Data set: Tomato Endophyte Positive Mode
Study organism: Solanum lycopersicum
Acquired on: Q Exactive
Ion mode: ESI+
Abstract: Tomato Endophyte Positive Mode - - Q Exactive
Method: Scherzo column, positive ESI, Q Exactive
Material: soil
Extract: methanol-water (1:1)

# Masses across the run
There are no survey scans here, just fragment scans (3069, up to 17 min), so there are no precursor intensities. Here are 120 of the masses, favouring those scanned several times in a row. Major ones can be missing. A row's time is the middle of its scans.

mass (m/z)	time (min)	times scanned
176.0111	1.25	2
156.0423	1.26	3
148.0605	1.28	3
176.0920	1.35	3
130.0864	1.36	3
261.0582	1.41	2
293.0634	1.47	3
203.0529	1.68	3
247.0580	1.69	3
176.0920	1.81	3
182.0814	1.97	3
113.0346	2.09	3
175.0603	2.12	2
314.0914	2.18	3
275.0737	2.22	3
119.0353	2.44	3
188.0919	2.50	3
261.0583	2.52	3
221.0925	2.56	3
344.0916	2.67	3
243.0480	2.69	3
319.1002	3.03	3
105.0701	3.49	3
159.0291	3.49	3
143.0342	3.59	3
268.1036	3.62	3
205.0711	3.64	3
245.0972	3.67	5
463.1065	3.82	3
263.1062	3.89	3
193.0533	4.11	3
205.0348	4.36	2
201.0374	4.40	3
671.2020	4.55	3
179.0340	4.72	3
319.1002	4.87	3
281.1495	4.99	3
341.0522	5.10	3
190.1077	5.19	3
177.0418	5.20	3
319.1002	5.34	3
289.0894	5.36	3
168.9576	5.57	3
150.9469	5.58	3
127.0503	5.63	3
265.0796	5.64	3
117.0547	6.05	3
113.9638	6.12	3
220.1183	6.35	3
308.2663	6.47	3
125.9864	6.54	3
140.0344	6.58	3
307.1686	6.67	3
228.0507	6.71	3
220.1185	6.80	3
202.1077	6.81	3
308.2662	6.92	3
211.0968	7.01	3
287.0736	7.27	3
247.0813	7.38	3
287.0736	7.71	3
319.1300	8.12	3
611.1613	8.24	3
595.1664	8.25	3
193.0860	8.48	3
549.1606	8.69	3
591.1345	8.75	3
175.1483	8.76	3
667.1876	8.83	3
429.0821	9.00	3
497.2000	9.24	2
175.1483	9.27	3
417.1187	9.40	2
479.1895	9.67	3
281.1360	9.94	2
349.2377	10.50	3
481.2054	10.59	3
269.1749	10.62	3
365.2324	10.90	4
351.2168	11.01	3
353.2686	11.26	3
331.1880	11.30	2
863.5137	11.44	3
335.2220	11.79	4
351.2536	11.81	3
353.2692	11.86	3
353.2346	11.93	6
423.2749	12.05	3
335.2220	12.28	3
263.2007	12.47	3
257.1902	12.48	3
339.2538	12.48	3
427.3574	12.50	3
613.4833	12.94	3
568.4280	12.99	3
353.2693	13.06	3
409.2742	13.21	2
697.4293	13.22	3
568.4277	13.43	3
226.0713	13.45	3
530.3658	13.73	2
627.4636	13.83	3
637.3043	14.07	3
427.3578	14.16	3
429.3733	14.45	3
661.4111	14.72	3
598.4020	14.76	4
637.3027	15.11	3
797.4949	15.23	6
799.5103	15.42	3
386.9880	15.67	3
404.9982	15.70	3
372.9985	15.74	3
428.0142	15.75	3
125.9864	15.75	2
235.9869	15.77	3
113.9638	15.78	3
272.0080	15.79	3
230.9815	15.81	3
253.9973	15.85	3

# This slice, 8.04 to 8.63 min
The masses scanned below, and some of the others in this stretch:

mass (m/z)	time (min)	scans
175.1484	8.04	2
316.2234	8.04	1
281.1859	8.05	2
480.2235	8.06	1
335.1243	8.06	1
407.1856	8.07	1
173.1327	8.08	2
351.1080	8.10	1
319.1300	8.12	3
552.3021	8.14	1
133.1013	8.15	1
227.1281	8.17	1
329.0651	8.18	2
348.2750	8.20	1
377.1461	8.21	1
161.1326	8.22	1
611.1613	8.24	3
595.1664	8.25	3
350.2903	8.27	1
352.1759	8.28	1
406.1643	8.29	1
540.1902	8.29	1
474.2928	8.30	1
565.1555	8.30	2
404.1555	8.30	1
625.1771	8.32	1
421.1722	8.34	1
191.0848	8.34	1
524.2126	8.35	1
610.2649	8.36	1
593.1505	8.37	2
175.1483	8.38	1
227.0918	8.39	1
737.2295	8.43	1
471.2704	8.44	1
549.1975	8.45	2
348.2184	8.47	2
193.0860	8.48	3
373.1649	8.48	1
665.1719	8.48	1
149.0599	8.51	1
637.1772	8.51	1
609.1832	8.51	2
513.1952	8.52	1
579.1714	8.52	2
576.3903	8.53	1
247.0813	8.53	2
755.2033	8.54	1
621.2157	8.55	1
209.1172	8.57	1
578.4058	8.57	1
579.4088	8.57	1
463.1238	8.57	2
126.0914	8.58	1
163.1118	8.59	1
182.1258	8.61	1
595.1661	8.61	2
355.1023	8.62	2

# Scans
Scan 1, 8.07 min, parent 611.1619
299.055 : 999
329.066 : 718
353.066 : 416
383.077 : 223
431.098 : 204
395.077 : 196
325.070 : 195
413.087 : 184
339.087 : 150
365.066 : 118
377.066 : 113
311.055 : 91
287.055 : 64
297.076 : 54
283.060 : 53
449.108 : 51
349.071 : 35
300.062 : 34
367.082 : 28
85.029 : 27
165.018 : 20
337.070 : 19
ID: The ion is C27H31O16+. Estimated probability 1.00. Likely class: Flavonoids.
Annotated peaks:
  m/z 283.060 C16H11O5+
  m/z 287.055 C15H11O6+
  m/z 297.076 C17H13O5+
  m/z 299.055 C16H11O6+
  m/z 311.055 C17H11O6+
  m/z 325.070 C18H13O6+
  m/z 329.066 C17H13O7+
  m/z 339.087 C19H15O6+
  m/z 353.066 C19H13O7+
  m/z 383.077 C20H15O8+
  m/z 413.087 C21H17O9+
  m/z 431.098 C21H19O10+
  m/z 449.108 C21H21O11+

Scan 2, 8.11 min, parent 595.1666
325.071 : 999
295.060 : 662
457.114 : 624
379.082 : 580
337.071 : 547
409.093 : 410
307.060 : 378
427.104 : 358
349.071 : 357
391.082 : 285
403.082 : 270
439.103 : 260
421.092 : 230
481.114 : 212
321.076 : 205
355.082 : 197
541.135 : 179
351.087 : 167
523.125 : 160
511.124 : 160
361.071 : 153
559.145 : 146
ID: C27H30O15, seen as [M+H]+. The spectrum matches Vicenin 2, O=c1cc(-c2ccc(O)cc2)oc2c(C3OC(CO)C(O)C(O)C3O)c(O)c(C3OC(CO)C(O)C(O)C3O)c(O)c12 (MSI level 2). Alternative with the same formula: 5,7-dihydroxy-3-(4-hydroxyphenyl)-6,8-bis[3,4,5-trihydroxy-6-(hydroxymethyl)oxan-2-yl]chromen-4-one (O=c1c(-c2ccc(O)cc2)coc2c(C3OC(CO)C(O)C(O)C3O)c(O)c(C3OC(CO)C(O)C(O)C3O)c(O)c12). (Phenylpropanoids and polyketides > Flavonoids).
Annotated peaks:
  m/z 295.060 C17H11O5+
  m/z 307.060 C18H11O5+
  m/z 321.076 C19H13O5+
  m/z 325.071 C18H13O6+
  m/z 337.071 C19H13O6+
  m/z 351.087 C20H15O6+
  m/z 355.082 C19H15O7+
  m/z 427.104 C22H19O9+
  m/z 457.114 C23H21O10+
  m/z 481.114 C25H21O10+
  m/z 511.124 C26H23O11+
  m/z 523.125 C27H23O11+
  m/z 541.135 C27H25O12+
  m/z 559.145 C27H27O13+

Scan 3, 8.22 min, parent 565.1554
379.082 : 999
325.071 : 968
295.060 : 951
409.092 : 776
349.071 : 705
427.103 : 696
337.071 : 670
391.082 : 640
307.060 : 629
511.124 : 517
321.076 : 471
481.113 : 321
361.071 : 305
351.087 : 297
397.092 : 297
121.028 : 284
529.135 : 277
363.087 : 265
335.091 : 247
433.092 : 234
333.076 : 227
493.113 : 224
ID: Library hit: Isoschaftoside; C26H28O14; [M+H]+; O=c1cc(-c2ccc(O)cc2)oc2c(C3OC(CO)C(O)C(O)C3O)c(O)c(C3OCC(O)C(O)C3O)c(O)c12. Alternative with the same formula: Schaftoside (O=c1cc(-c2ccc(O)cc2)oc2c(C3OCC(O)C(O)C3O)c(O)c(C3OC(CO)C(O)C(O)C3O)c(O)c12). Class: Phenylpropanoids and polyketides > Flavonoids.
Annotated peaks:
  m/z 121.028 C7H5O2+
  m/z 295.060 C17H11O5+
  m/z 307.060 C18H11O5+
  m/z 321.076 C19H13O5+
  m/z 325.071 C18H13O6+
  m/z 335.091 C20H15O5+
  m/z 337.071 C19H13O6+
  m/z 351.087 C20H15O6+
  m/z 397.092 C21H17O8+
  m/z 427.103 C22H19O9+
  m/z 433.092 C24H17O8+
  m/z 481.113 C25H21O10+
  m/z 493.113 C26H21O10+
  m/z 511.124 C26H23O11+
  m/z 529.135 C26H25O12+

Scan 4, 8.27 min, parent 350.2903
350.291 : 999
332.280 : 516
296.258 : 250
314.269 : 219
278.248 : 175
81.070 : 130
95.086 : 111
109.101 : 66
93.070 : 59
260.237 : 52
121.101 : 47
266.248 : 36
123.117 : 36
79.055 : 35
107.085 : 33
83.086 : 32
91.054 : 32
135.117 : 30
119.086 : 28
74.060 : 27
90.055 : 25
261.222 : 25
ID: Likely formula C18H39NO5 ([M+H]+, ion C18H40NO5+). Estimated probability 0.98.
Annotated peaks:
  m/z 74.060 C3H8NO+
  m/z 79.055 C6H7+
  m/z 81.070 C6H9+
  m/z 83.086 C6H11+
  m/z 90.055 C3H8NO2+
  m/z 91.054 C7H7+
  m/z 93.070 C7H9+
  m/z 95.086 C7H11+
  m/z 107.085 C8H11+
  m/z 109.101 C8H13+
  m/z 119.086 C9H11+
  m/z 121.101 C9H13+
  m/z 123.117 C9H15+
  m/z 135.117 C10H15+
  m/z 260.237 C18H30N+
  m/z 261.222 C18H29O+
  m/z 266.248 C17H32NO+
  m/z 278.248 C18H32NO+
  m/z 296.258 C18H34NO2+
  m/z 314.269 C18H36NO3+
  m/z 332.280 C18H38NO4+
  m/z 350.291 C18H40NO5+ precursor

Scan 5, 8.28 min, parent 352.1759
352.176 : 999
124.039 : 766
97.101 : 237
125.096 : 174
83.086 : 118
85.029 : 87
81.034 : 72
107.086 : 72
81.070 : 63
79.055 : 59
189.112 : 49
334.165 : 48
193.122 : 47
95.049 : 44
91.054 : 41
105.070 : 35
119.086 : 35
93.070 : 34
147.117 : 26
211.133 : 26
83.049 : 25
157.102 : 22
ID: C18H26NO6+ fits the precursor's mass; [M+H]+ of C18H25NO6. Structure not assigned.
Annotated peaks:
  m/z 79.055 C6H7+
  m/z 81.034 C5H5O+
  m/z 81.070 C6H9+
  m/z 83.086 C6H11+
  m/z 85.029 C4H5O2+
  m/z 91.054 C7H7+
  m/z 93.070 C7H9+
  m/z 95.049 C6H7O+
  m/z 97.101 C7H13+
  m/z 105.070 C8H9+
  m/z 107.086 C8H11+
  m/z 119.086 C9H11+
  m/z 124.039 C6H6NO2+
  m/z 125.096 C8H13O+
  m/z 189.112 C9H17O4+
  m/z 193.122 C12H17O2+
  m/z 334.165 C18H24NO5+
  m/z 352.176 C18H26NO6+ precursor

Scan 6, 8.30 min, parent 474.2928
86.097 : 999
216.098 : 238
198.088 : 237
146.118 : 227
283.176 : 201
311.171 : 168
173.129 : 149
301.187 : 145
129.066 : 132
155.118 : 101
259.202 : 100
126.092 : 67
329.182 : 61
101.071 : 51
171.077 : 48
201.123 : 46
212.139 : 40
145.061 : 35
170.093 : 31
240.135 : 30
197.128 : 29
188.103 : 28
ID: Likely formula C21H39N5O7 ([M+H]+, ion C21H40N5O7+). Estimated probability 0.98.
Annotated peaks:
  m/z 86.097 C5H12N+
  m/z 101.071 C4H9N2O+
  m/z 126.092 C7H12NO+
  m/z 129.066 C5H9N2O2+
  m/z 146.118 C7H16NO2+
  m/z 155.118 C8H15N2O+
  m/z 171.077 C7H11N2O3+
  m/z 173.129 C8H17N2O2+
  m/z 198.088 C8H12N3O3+
  m/z 201.123 C9H17N2O3+
  m/z 216.098 C8H14N3O4+
  m/z 259.202 C13H27N2O3+
  m/z 301.187 C13H25N4O4+
  m/z 311.171 C14H23N4O4+
  m/z 329.182 C14H25N4O5+

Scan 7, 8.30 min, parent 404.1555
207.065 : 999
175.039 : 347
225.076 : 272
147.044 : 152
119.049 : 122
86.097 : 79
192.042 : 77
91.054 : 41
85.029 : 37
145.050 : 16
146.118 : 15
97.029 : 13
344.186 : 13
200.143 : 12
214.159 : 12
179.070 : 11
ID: The ion is C17H26NO10+. Estimated probability 1.00. Likely class: Organooxygen compounds.
Annotated peaks:
  m/z 91.054 C7H7+
  m/z 119.049 C8H7O+
  m/z 147.044 C9H7O2+
  m/z 175.039 C10H7O3+
  m/z 207.065 C11H11O4+
  m/z 225.076 C11H13O5+

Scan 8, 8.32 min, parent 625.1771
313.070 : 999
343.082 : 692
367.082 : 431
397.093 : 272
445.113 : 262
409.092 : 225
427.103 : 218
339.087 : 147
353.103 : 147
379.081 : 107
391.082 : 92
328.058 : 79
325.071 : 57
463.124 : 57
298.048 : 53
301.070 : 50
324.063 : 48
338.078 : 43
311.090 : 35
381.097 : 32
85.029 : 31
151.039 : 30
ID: The ion is C28H33O16+. Estimated probability 1.00. Likely class: Flavonoids.
Annotated peaks:
  m/z 301.070 C16H13O6+
  m/z 313.070 C17H13O6+
  m/z 325.071 C18H13O6+
  m/z 339.087 C19H15O6+
  m/z 343.082 C18H15O7+
  m/z 353.103 C20H17O6+
  m/z 367.082 C20H15O7+
  m/z 397.093 C21H17O8+
  m/z 427.103 C22H19O9+
  m/z 445.113 C22H21O10+
  m/z 463.124 C22H23O11+

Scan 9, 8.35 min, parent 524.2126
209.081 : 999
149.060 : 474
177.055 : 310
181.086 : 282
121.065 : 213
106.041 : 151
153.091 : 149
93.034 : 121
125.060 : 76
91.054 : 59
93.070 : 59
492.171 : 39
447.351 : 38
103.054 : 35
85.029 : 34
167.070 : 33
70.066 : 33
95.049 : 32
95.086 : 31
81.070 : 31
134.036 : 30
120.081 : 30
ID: Likely formula C25H30O11 ([M+NH4]+, ion C25H34NO11+). Estimated probability 0.88.
Annotated peaks:
  m/z 91.054 C7H7+
  m/z 93.034 C6H5O+
  m/z 93.070 C7H9+
  m/z 106.041 C7H6O+•
  m/z 121.065 C8H9O+
  m/z 125.060 C7H9O2+
  m/z 149.060 C9H9O2+
  m/z 153.091 C9H13O2+
  m/z 177.055 C10H9O3+
  m/z 181.086 C10H13O3+
  m/z 209.081 C11H13O4+

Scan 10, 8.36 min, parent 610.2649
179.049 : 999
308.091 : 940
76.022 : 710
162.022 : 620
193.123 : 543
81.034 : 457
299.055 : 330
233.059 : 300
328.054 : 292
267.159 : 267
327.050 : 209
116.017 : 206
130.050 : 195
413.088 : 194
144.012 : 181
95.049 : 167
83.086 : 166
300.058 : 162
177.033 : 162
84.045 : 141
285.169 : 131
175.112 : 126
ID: By mass alone: 130.050 C5H8NO3+, 95.049 C6H7O+, 84.045 C4H6NO+, 83.086 C6H11+, 81.034 C5H5O+. No confident formula. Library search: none.

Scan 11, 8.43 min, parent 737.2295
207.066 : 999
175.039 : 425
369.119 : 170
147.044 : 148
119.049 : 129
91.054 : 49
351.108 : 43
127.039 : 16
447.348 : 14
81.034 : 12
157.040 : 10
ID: [M+H-H2O]+ of C34H42O19; probably 3',6-Disinapoylsucrose, COc1cc(C=CC(=O)OCC2OC(OC3(CO)OC(CO)C(O)C3OC(=O)C=Cc3cc(OC)c(O)c(OC)c3)C(O)C(O)C2O)cc(OC)c1O or a near isomer. Estimated probability 0.80. Likely class: Cinnamic acids and derivatives.
Annotated peaks:
  m/z 91.054 C7H7+
  m/z 119.049 C8H7O+
  m/z 147.044 C9H7O2+
  m/z 175.039 C10H7O3+
  m/z 207.066 C11H11O4+
  m/z 351.108 C17H19O8+
  m/z 369.119 C17H21O9+

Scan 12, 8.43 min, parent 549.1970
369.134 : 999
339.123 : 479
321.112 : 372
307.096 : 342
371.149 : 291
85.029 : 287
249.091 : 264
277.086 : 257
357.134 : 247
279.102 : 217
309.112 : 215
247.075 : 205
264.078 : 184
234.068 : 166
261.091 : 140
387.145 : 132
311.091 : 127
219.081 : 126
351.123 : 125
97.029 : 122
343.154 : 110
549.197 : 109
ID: The ion is C27H33O12+. Estimated probability 0.98.
Annotated peaks:
  m/z 85.029 C4H5O2+
  m/z 97.029 C5H5O2+
  m/z 219.081 C16H11O+
  m/z 234.068 C16H10O2+•
  m/z 247.075 C17H11O2+
  m/z 249.091 C17H13O2+
  m/z 261.091 C18H13O2+
  m/z 264.078 C17H12O3+•
  m/z 277.086 C18H13O3+
  m/z 279.102 C18H15O3+
  m/z 307.096 C19H15O4+
  m/z 309.112 C19H17O4+
  m/z 311.091 C18H15O5+
  m/z 321.112 C20H17O4+
  m/z 339.123 C20H19O5+
  m/z 343.154 C20H23O5+
  m/z 351.123 C21H19O5+
  m/z 357.134 C20H21O6+
  m/z 369.134 C21H21O6+
  m/z 371.149 C21H23O6+
  m/z 387.145 C21H23O7+
  m/z 549.197 C27H33O12+ precursor

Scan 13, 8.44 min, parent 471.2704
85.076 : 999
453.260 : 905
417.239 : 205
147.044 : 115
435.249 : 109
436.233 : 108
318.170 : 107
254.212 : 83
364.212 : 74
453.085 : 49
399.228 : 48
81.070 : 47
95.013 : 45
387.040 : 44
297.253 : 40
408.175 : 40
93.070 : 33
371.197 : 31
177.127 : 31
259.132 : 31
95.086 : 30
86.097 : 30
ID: Tentative composition C23H39N2O8+. Estimated probability 0.63.
Annotated peaks:
  m/z 81.070 C6H9+
  m/z 85.076 C4H9N2+
  m/z 95.013 C5H3O2+
  m/z 147.044 C9H7O2+
  m/z 254.212 C15H28NO2+
  m/z 364.212 C20H30NO5+
  m/z 399.228 C23H31N2O4+
  m/z 417.239 C23H33N2O5+
  m/z 435.249 C23H35N2O6+
  m/z 436.233 C23H34NO7+
  m/z 453.260 C23H37N2O7+

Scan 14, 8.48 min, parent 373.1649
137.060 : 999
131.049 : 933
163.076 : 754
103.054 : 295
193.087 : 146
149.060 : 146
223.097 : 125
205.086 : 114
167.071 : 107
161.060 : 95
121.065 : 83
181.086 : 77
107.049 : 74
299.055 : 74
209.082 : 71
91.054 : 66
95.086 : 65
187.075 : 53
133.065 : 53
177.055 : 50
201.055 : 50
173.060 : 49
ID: Likely formula C21H24O6 ([M+H]+, ion C21H25O6+). Estimated probability 0.72.
Annotated peaks:
  m/z 91.054 C7H7+
  m/z 95.086 C7H11+
  m/z 103.054 C8H7+
  m/z 107.049 C7H7O+
  m/z 121.065 C8H9O+
  m/z 131.049 C9H7O+
  m/z 133.065 C9H9O+
  m/z 137.060 C8H9O2+
  m/z 149.060 C9H9O2+
  m/z 161.060 C10H9O2+
  m/z 163.076 C10H11O2+
  m/z 167.071 C9H11O3+
  m/z 173.060 C11H9O2+
  m/z 177.055 C10H9O3+
  m/z 181.086 C10H13O3+
  m/z 187.075 C12H11O2+
  m/z 193.087 C11H13O3+
  m/z 201.055 C12H9O3+
  m/z 205.086 C12H13O3+
  m/z 209.082 C11H13O4+
  m/z 223.097 C12H15O4+
Candidates, with the chance of each:
  0.13 COc1cc(CC(CO)Oc2c(OC)cc(C=CCO)cc2OC)ccc1O as [M+H-H2O]+ (in silico)
  0.05 COCC=Cc1ccc(OC(CO)C(O)c2ccc(O)c(OC)c2)c(OC)c1 as [M+H-H2O]+
  0.03 5-hydroxy-1,7-bis(4-hydroxy-3-methoxyphenyl)hept-1-en-3-one, COc1cc(C=CC(=O)CC(O)CCc2ccc(O)c(OC)c2)ccc1O as [M+H]+
  0.03 COc1cc(CCC2CC(O)CC(c3cc(O)c(O)c(OC)c3)O2)ccc1O as [M+H-H2O]+
  0.76 something else

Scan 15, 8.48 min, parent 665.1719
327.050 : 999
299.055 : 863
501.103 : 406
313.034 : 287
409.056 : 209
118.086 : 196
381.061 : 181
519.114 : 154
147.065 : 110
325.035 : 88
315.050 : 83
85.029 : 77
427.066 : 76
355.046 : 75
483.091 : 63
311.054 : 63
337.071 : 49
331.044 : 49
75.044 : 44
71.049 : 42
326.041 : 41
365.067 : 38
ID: Likely formula C30H32O17 ([M+H]+, ion C30H33O17+). Estimated probability 0.85.
Annotated peaks:
  m/z 71.049 C4H7O+
  m/z 75.044 C3H7O2+
  m/z 85.029 C4H5O2+
  m/z 147.065 C6H11O4+
  m/z 299.055 C16H11O6+
  m/z 311.054 C17H11O6+
  m/z 313.034 C16H9O7+
  m/z 315.050 C16H11O7+
  m/z 325.035 C17H9O7+
  m/z 327.050 C17H11O7+
  m/z 331.044 C16H11O8+
  m/z 337.071 C19H13O6+
  m/z 355.046 C18H11O8+
  m/z 381.061 C20H13O8+
  m/z 409.056 C21H13O9+
  m/z 427.066 C21H15O10+
  m/z 483.091 C24H19O11+
  m/z 501.103 C24H21O12+
  m/z 519.114 C24H23O13+

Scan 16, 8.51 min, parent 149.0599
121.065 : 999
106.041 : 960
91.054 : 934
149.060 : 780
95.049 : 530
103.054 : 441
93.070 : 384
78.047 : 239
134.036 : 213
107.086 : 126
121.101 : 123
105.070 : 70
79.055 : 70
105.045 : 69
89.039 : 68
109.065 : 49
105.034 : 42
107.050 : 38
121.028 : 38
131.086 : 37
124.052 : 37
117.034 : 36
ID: The ion is C9H9O2+. Estimated probability 1.00.
Annotated peaks:
  m/z 78.047 C6H6+•
  m/z 79.055 C6H7+
  m/z 89.039 C7H5+
  m/z 91.054 C7H7+
  m/z 93.070 C7H9+
  m/z 95.049 C6H7O+
  m/z 103.054 C8H7+
  m/z 105.034 C7H5O+
  m/z 105.070 C8H9+
  m/z 106.041 C7H6O+•
  m/z 121.065 C8H9O+
  m/z 134.036 C8H6O2+•
  m/z 149.060 C9H9O2+ precursor

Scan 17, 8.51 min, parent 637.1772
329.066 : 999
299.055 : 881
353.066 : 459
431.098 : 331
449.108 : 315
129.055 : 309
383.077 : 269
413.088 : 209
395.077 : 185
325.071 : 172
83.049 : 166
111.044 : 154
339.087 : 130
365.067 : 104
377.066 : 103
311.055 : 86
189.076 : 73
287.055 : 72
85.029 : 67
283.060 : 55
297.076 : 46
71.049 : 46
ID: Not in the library, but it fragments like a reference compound (O=c1cc(-c2ccc(O)c(O)c2)oc2c(C3OC(CO)C(O)C(O)C3OC3OC(CO)C(O)C(O)C3O)c(O)cc(O)c12) offset by +26.0157 = +C2H2. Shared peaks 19, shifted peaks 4. Ion C29H33O16+, neutral C29H32O16. The scaffold is a hypothesis.
Annotated peaks:
  m/z 85.029 C4H5O2+
  m/z 111.044 C6H7O2+
  m/z 283.060 C16H11O5+
  m/z 287.055 C15H11O6+
  m/z 297.076 C17H13O5+
  m/z 299.055 C16H11O6+
  m/z 311.055 C17H11O6+
  m/z 325.071 C18H13O6+
  m/z 329.066 C17H13O7+
  m/z 339.087 C19H15O6+
  m/z 353.066 C19H13O7+
  m/z 365.067 C20H13O7+
  m/z 383.077 C20H15O8+
  m/z 395.077 C21H15O8+
  m/z 413.088 C21H17O9+
  m/z 431.098 C21H19O10+
  m/z 449.108 C21H21O11+

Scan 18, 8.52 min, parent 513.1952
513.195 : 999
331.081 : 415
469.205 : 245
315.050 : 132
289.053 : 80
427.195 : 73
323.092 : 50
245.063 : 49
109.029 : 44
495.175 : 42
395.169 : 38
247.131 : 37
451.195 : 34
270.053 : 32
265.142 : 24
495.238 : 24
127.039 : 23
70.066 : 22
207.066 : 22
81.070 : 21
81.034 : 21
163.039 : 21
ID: Tentative composition C22H34NaO12+.

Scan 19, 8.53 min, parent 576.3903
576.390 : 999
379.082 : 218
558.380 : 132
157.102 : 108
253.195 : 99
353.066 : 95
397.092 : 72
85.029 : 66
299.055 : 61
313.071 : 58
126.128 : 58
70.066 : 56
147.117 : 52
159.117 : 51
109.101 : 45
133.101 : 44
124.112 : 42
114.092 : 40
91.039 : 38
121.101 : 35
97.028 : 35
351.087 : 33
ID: The ion is C33H54NO7+. Estimated probability 0.97. Likely class: Steroids and steroid derivatives.
Annotated peaks:
  m/z 70.066 C4H8N+
  m/z 85.029 C4H5O2+
  m/z 91.039 C3H7O3+
  m/z 97.028 C5H5O2+
  m/z 109.101 C8H13+
  m/z 114.092 C6H12NO+
  m/z 121.101 C9H13+
  m/z 124.112 C8H14N+
  m/z 126.128 C8H16N+
  m/z 133.101 C10H13+
  m/z 147.117 C11H15+
  m/z 157.102 C12H13+
  m/z 159.117 C12H15+
  m/z 253.195 C19H25+
  m/z 558.380 C33H52NO6+
  m/z 576.390 C33H54NO7+ precursor

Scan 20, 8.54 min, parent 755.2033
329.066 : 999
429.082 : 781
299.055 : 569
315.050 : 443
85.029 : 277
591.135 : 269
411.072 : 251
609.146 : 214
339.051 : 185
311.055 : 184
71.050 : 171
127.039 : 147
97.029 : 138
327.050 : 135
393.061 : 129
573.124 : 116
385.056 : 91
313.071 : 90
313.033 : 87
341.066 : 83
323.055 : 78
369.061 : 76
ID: Likely formula C33H38O20 ([M+H]+, ion C33H39O20+). Estimated probability 0.98. Likely class: Flavonoids.
Annotated peaks:
  m/z 71.050 C4H7O+
  m/z 85.029 C4H5O2+
  m/z 97.029 C5H5O2+
  m/z 127.039 C6H7O3+
  m/z 299.055 C16H11O6+
  m/z 311.055 C17H11O6+
  m/z 313.033 C16H9O7+
  m/z 313.071 C17H13O6+
  m/z 315.050 C16H11O7+
  m/z 323.055 C18H11O6+
  m/z 327.050 C17H11O7+
  m/z 329.066 C17H13O7+
  m/z 339.051 C18H11O7+
  m/z 341.066 C18H13O7+
  m/z 369.061 C19H13O8+
  m/z 385.056 C19H13O9+
  m/z 393.061 C21H13O8+
  m/z 411.072 C21H15O9+
  m/z 429.082 C21H17O10+
  m/z 573.124 C27H25O14+
  m/z 591.135 C27H27O15+
  m/z 609.146 C27H29O16+

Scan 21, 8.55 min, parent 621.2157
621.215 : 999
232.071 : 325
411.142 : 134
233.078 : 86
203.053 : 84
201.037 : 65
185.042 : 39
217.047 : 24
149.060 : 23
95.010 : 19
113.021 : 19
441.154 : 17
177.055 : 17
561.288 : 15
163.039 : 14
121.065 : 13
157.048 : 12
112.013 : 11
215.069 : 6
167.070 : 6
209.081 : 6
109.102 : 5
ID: Likely formula C28H38O14 ([M+Na]+, ion C28H38NaO14+). Estimated probability 0.98.
Annotated peaks:
  m/z 95.010 C3H4NaO2+
  m/z 113.021 C3H6NaO3+
  m/z 149.060 C9H9O2+
  m/z 163.039 C9H7O3+
  m/z 177.055 C10H9O3+
  m/z 185.042 C6H10NaO5+
  m/z 201.037 C6H10NaO6+
  m/z 203.053 C6H12NaO6+
  m/z 217.047 C10H10NaO4+
  m/z 232.071 C11H13NaO4+•
  m/z 233.078 C11H14NaO4+
  m/z 411.142 C21H24NaO7+
  m/z 441.154 C22H26NaO8+
  m/z 621.215 C28H38NaO14+ precursor
Candidates for C28H38O14 [M+Na]+, with the chance of each:
  0.49 COc1cc(C(OC2OC(CO)C(O)C(O)C2O)C(CO)Oc2c(OC)cc(C=CCO)cc2OC)cc(OC)c1O
  0.10 COc1cc(C(O)C(COC2OC(CO)C(O)C(O)C2O)Oc2c(OC)cc(CC=CO)cc2OC)cc(OC)c1O
  0.04 COc1cc(C(O)C(COC2C(O)OC(CO)C(O)C2O)Oc2c(OC)cc(C=CCO)cc2OC)cc(OC)c1O
  0.37 something else

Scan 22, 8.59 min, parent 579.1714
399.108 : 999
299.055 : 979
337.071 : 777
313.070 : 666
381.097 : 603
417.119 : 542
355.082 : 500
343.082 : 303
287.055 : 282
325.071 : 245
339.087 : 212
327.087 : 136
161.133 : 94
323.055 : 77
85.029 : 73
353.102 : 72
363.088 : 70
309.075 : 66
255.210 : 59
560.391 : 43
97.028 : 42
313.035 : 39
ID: Likely formula C27H30O14 ([M+H]+, ion C27H31O14+). Estimated probability 0.97. Likely class: Flavonoids.
Annotated peaks:
  m/z 85.029 C4H5O2+
  m/z 97.028 C5H5O2+
  m/z 161.133 C12H17+
  m/z 255.210 C19H27+
  m/z 287.055 C15H11O6+
  m/z 299.055 C16H11O6+
  m/z 309.075 C18H13O5+
  m/z 313.070 C17H13O6+
  m/z 323.055 C18H11O6+
  m/z 325.071 C18H13O6+
  m/z 327.087 C18H15O6+
  m/z 337.071 C19H13O6+
  m/z 339.087 C19H15O6+
  m/z 343.082 C18H15O7+
  m/z 353.102 C20H17O6+
  m/z 355.082 C19H15O7+
  m/z 381.097 C21H17O7+
  m/z 399.108 C21H19O8+
  m/z 417.119 C21H21O9+

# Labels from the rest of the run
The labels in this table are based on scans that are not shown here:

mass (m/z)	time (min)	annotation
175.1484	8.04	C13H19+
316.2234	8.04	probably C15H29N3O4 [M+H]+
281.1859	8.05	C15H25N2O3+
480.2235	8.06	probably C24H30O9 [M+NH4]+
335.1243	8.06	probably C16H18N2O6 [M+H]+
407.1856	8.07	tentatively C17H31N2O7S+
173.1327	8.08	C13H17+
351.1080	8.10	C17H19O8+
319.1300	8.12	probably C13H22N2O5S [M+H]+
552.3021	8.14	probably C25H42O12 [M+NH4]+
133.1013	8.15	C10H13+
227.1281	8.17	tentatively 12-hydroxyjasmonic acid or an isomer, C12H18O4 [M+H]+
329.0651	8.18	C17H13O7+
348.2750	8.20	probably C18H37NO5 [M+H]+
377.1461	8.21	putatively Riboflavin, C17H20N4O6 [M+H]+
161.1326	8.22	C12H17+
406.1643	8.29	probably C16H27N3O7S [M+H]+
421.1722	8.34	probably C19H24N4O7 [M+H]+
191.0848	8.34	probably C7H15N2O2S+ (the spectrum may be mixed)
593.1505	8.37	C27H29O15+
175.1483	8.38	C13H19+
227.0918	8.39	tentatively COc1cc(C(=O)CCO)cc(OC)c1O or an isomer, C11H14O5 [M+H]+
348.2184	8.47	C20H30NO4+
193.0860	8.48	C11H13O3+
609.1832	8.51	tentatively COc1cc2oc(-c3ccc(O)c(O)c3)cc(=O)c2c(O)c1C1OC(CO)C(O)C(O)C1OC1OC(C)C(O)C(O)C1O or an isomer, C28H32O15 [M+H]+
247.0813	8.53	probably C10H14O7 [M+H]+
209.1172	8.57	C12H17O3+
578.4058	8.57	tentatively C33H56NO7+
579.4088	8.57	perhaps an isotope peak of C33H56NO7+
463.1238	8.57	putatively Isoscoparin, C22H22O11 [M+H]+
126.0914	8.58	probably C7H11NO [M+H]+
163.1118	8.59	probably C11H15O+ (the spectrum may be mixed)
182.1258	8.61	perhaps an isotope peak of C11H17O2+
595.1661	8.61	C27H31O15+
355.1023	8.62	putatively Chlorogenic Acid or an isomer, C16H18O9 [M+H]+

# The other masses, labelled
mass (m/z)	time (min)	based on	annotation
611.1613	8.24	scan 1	C27H31O16+
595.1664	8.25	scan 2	putatively Vicenin 2 or an isomer, C27H30O15 [M+H]+
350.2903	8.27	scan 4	probably C18H39NO5 [M+H]+
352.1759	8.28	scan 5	probably C18H25NO6 [M+H]+
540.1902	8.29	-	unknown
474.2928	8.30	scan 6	probably C21H39N5O7 [M+H]+
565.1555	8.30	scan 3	putatively Isoschaftoside or an isomer, C26H28O14 [M+H]+
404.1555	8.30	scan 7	C17H26NO10+
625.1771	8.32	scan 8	C28H33O16+
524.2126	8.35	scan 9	probably C25H30O11 [M+NH4]+
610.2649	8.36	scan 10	unknown
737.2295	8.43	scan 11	likely 3',6-Disinapoylsucrose or an isomer, C34H42O19 [M+H-H2O]+
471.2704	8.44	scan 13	tentatively C23H39N2O8+
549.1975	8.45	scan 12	C27H33O12+
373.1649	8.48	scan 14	probably C21H24O6 [M+H]+
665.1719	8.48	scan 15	probably C30H32O17 [M+H]+
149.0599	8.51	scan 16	C9H9O2+
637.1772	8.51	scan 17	C29H33O16+
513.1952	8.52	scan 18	tentatively C22H34NaO12+
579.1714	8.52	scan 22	probably C27H30O14 [M+H]+
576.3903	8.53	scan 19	C33H54NO7+
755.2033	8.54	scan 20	probably C33H38O20 [M+H]+
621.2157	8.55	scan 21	probably C28H38O14 [M+Na]+